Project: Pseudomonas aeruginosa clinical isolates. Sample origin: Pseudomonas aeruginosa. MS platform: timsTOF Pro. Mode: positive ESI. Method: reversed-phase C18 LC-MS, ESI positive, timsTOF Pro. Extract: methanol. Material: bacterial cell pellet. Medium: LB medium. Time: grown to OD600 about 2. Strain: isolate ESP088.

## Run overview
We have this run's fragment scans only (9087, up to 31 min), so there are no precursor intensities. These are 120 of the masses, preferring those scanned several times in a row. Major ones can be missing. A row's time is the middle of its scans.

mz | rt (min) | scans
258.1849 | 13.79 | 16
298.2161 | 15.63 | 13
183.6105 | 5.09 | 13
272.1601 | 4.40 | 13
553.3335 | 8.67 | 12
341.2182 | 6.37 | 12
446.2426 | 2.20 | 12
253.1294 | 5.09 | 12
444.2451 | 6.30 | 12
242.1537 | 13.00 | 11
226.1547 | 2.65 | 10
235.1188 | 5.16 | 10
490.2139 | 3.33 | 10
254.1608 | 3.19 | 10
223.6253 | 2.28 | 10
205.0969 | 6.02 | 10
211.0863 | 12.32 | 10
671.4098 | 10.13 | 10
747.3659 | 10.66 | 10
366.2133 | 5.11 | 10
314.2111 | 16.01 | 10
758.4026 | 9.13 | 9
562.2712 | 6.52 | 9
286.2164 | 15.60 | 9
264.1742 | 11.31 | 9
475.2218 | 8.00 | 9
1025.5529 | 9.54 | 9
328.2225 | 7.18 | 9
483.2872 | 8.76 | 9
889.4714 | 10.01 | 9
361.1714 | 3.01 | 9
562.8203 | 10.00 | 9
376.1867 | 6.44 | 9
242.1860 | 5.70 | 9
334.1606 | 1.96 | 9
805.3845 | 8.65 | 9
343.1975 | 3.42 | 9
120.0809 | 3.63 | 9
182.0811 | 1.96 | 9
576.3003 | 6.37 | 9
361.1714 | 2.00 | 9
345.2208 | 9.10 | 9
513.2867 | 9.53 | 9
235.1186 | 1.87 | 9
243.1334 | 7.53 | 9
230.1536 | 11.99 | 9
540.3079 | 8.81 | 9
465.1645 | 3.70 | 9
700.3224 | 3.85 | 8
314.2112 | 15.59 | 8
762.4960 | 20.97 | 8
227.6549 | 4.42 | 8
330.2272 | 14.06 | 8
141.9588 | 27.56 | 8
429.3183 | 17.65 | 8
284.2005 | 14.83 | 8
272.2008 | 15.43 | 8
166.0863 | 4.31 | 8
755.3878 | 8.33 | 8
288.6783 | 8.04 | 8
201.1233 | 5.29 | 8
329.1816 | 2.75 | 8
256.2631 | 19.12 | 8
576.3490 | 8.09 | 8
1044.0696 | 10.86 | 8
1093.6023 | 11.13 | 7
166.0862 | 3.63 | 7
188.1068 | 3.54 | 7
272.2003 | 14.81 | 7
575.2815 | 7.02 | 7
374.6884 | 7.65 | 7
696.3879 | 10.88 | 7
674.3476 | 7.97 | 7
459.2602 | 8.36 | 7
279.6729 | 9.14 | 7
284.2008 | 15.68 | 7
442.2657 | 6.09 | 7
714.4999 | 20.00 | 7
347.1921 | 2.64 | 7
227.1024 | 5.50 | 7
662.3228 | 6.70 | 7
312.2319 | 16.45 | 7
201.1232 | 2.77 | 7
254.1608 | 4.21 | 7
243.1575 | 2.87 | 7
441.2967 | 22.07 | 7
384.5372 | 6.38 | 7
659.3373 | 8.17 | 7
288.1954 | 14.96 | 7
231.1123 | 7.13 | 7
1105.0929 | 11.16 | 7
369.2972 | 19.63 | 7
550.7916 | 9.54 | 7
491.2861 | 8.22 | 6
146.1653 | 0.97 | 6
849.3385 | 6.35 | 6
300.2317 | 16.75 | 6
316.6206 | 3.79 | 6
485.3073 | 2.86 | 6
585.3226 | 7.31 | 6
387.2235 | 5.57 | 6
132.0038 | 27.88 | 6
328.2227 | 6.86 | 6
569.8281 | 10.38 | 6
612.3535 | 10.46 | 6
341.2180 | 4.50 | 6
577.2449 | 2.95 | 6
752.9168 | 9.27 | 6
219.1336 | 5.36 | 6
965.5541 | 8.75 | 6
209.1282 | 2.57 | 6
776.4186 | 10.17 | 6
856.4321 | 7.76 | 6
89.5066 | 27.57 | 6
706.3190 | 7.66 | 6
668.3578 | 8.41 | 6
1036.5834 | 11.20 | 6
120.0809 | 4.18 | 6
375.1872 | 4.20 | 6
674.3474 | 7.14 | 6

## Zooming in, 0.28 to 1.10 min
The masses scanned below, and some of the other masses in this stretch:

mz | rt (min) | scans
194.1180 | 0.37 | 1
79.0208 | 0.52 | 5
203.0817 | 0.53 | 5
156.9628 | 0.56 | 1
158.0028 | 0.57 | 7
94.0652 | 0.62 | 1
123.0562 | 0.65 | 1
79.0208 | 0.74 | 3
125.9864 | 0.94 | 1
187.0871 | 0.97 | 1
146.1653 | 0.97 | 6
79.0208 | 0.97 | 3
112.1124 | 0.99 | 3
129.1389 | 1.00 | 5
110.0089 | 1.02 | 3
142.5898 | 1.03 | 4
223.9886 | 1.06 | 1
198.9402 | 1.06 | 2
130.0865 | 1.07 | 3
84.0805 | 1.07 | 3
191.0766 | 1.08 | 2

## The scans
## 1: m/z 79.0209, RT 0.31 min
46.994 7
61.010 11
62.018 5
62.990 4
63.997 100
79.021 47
[M+H]+ of C2H6OS, probably Dimethyl sulfoxide, C[S+](C)[O-].
Peak formulas, by exact mass:
- 61.010: C2H5S+ (loss of H2O)
- 62.990: CH3OS+ (loss of CH4)
- 79.021: C2H7OS+ precursor
Candidates for C2H6OS [M+H]+, with the chance of each:
- 0.78 Dimethyl sulfoxide, C[S+](C)[O-]
- 0.22 something else

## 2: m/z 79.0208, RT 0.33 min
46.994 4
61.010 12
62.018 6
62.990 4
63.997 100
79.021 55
[M+H]+ of C2H6OS, probably Dimethyl sulfoxide, C[S+](C)[O-].
Peak formulas, by exact mass:
- 61.010: C2H5S+ (loss of H2O)
- 79.021: C2H7OS+ precursor
Candidates for C2H6OS [M+H]+, with the chance of each:
- 0.78 Dimethyl sulfoxide, C[S+](C)[O-]
- 0.22 something else

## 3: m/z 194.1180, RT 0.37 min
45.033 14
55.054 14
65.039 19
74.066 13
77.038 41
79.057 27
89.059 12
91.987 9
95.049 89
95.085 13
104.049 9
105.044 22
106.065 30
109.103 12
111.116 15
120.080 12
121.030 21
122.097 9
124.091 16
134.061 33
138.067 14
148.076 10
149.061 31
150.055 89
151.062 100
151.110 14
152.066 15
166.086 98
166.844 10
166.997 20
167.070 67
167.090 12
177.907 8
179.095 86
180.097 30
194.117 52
Likely formula C11H15NO2 ([M+H]+, ion C11H16NO2+). This scan alone may not settle the call.
Peak formulas, by exact mass:
- 45.033: C2H5O+
- 55.054: C4H7+
- 65.039: C5H5+
- 77.038: C6H5+
- 95.049: C6H7O+ (loss of C5H9NO)
- 95.085: C7H11+ (loss of C4H5NO2)
- 104.049: C7H6N+ (loss of C4H10O2)
- 106.065: C7H8N+ (loss of C4H8O2)
- 122.097: C8H12N+ (loss of C3H4O2)
- 148.076: C9H10NO+ (loss of C2H6O)
- 150.055: C8H8NO2+ (loss of C3H8)
- 151.062: C8H9NO2+•
- 166.086: C9H12NO2+ (loss of C2H4)
- 194.117: C11H16NO2+ precursor
Candidates for C11H15NO2 [M+H]+, with the chance of each:
- 0.32 Ethyl 4-(dimethylamino)benzoate, CCOC(=O)c1ccc(N(C)C)cc1
- 0.68 something else

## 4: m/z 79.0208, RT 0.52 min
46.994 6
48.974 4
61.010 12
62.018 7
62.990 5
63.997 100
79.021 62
[M+H]+ of C2H6OS, probably Dimethyl sulfoxide, C[S+](C)[O-].
Peak formulas, by exact mass:
- 46.994: CH3S+ (loss of CH4O)
- 61.010: C2H5S+ (loss of H2O)
- 62.990: CH3OS+ (loss of CH4)
- 79.021: C2H7OS+ precursor
Candidates for C2H6OS [M+H]+, with the chance of each:
- 0.78 Dimethyl sulfoxide, C[S+](C)[O-]
- 0.22 something else

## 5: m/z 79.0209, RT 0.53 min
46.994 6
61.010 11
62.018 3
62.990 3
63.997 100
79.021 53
[M+H]+ of C2H6OS, probably Dimethyl sulfoxide, C[S+](C)[O-].
Peak formulas, by exact mass:
- 46.994: CH3S+ (loss of CH4O)
- 61.010: C2H5S+ (loss of H2O)
- 79.021: C2H7OS+ precursor
Candidates for C2H6OS [M+H]+, with the chance of each:
- 0.78 Dimethyl sulfoxide, C[S+](C)[O-]
- 0.22 something else

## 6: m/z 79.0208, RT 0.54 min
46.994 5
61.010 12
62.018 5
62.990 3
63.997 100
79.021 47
[M+H]+ of C2H6OS, probably Dimethyl sulfoxide, C[S+](C)[O-].
Peak formulas, by exact mass:
- 61.010: C2H5S+ (loss of H2O)
- 79.021: C2H7OS+ precursor
Candidates for C2H6OS [M+H]+, with the chance of each:
- 0.78 Dimethyl sulfoxide, C[S+](C)[O-]
- 0.22 something else

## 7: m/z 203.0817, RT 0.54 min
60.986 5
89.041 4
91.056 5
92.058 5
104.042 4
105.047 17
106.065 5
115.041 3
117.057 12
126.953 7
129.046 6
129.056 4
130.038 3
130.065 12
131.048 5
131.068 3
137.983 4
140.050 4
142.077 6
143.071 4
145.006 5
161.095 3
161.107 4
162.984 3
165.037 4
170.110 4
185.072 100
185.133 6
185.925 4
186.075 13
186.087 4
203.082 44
Ion formula C11H11N2O2+; adduct and structure open.

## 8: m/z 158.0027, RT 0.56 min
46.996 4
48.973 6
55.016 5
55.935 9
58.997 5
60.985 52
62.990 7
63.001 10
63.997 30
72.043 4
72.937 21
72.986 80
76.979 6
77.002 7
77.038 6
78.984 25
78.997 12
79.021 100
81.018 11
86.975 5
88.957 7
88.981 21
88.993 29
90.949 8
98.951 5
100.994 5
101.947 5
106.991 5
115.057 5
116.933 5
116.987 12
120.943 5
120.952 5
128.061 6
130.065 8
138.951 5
Reads as inorganic or metal-containing ion. This scan alone may not settle the call.

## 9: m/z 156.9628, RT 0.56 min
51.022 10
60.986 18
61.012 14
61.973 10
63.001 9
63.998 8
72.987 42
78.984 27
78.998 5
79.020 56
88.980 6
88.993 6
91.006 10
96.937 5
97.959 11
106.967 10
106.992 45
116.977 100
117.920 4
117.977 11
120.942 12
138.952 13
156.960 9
Precursor loses H2O to 138.952, 2 H2O to 120.942.

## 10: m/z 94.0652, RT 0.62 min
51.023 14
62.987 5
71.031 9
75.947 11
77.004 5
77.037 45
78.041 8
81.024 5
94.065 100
Ion formula C6H8N+; adduct and structure open.

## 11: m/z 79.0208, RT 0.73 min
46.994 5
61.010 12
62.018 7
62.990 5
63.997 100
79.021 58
[M+H]+ of C2H6OS, probably Dimethyl sulfoxide, C[S+](C)[O-].
Peak formulas, by exact mass:
- 61.010: C2H5S+ (loss of H2O)
- 62.990: CH3OS+ (loss of CH4)
- 79.021: C2H7OS+ precursor
Candidates for C2H6OS [M+H]+, with the chance of each:
- 0.78 Dimethyl sulfoxide, C[S+](C)[O-]
- 0.22 something else

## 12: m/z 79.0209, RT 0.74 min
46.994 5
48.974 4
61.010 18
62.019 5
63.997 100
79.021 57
[M+H]+ of C2H6OS, probably Dimethyl sulfoxide, C[S+](C)[O-].
Peak formulas, by exact mass:
- 61.010: C2H5S+ (loss of H2O)
- 79.021: C2H7OS+ precursor
Candidates for C2H6OS [M+H]+, with the chance of each:
- 0.78 Dimethyl sulfoxide, C[S+](C)[O-]
- 0.22 something else

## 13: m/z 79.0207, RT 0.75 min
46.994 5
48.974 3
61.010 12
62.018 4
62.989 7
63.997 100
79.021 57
[M+H]+ of C2H6OS, probably Dimethyl sulfoxide, C[S+](C)[O-].
Peak formulas, by exact mass:
- 61.010: C2H5S+ (loss of H2O)
- 62.989: CH3OS+ (loss of CH4)
- 79.021: C2H7OS+ precursor
Candidates for C2H6OS [M+H]+, with the chance of each:
- 0.78 Dimethyl sulfoxide, C[S+](C)[O-]
- 0.22 something else

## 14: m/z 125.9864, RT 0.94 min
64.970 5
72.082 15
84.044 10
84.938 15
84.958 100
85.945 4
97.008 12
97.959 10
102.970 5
Reads as inorganic or metal-containing ion.

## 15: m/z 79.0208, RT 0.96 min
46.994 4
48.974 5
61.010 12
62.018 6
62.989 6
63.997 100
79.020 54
[M+H]+ of C2H6OS, probably Dimethyl sulfoxide, C[S+](C)[O-].
Peak formulas, by exact mass:
- 48.974: HOS+ (loss of C2H6)
- 61.010: C2H5S+ (loss of H2O)
- 62.989: CH3OS+ (loss of CH4)
- 79.020: C2H7OS+ precursor
Candidates for C2H6OS [M+H]+, with the chance of each:
- 0.78 Dimethyl sulfoxide, C[S+](C)[O-]
- 0.22 something else

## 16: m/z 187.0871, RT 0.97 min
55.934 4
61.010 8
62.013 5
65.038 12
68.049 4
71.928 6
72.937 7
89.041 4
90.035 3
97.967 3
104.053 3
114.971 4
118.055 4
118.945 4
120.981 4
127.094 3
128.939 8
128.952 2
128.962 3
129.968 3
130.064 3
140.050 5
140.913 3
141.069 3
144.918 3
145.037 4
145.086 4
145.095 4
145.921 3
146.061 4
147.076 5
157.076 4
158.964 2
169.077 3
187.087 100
Best ion formula, uncertain: C11H11N2O+. This scan alone may not settle the call.

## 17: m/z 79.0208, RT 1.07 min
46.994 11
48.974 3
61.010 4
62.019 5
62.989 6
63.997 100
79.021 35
[M+H]+ of C2H6OS, probably Dimethyl sulfoxide, C[S+](C)[O-].
Candidates for C2H6OS [M+H]+, with the chance of each:
- 0.78 Dimethyl sulfoxide, C[S+](C)[O-]
- 0.22 something else

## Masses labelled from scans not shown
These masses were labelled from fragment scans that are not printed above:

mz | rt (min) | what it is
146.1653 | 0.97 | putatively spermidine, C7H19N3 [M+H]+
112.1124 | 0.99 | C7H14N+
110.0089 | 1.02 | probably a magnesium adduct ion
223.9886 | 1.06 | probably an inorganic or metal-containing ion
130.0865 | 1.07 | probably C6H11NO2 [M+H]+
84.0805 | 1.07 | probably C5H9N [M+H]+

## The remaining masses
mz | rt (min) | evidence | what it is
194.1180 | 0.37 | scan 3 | probably C11H15NO2 [M+H]+
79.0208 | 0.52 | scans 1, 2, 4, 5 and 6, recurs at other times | likely Dimethyl sulfoxide, C2H6OS [M+H]+, usually a lab contaminant (perhaps background, or a peak's tail)
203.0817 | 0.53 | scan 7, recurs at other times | probably C11H11N2O2+ (perhaps background, or a peak's tail)
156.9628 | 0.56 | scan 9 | unlabelled
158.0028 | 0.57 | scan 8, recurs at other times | probably an inorganic or metal-containing ion (perhaps background, or a peak's tail)
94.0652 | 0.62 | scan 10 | probably C6H8N+
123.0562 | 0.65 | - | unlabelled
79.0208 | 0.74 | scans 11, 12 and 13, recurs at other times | likely Dimethyl sulfoxide, C2H6OS [M+H]+, usually a lab contaminant (perhaps background, or a peak's tail)
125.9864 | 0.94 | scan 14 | probably an inorganic or metal-containing ion
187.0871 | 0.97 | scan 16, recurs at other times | tentatively C11H11N2O+ (perhaps background, or a peak's tail)
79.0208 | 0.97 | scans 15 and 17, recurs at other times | likely Dimethyl sulfoxide, C2H6OS [M+H]+, usually a lab contaminant (perhaps background, or a peak's tail)
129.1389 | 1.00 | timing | probably [M+H-NH3]+ of the molecule that gives 146.1653 (putatively spermidine)
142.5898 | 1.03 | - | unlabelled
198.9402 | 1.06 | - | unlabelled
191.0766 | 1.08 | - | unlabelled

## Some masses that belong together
- At 0.97 min, 2 masses probably come from one molecule, putatively spermidine (C7H19N3): 146.1653 [M+H]+ and 129.1389 [M+H-NH3]+.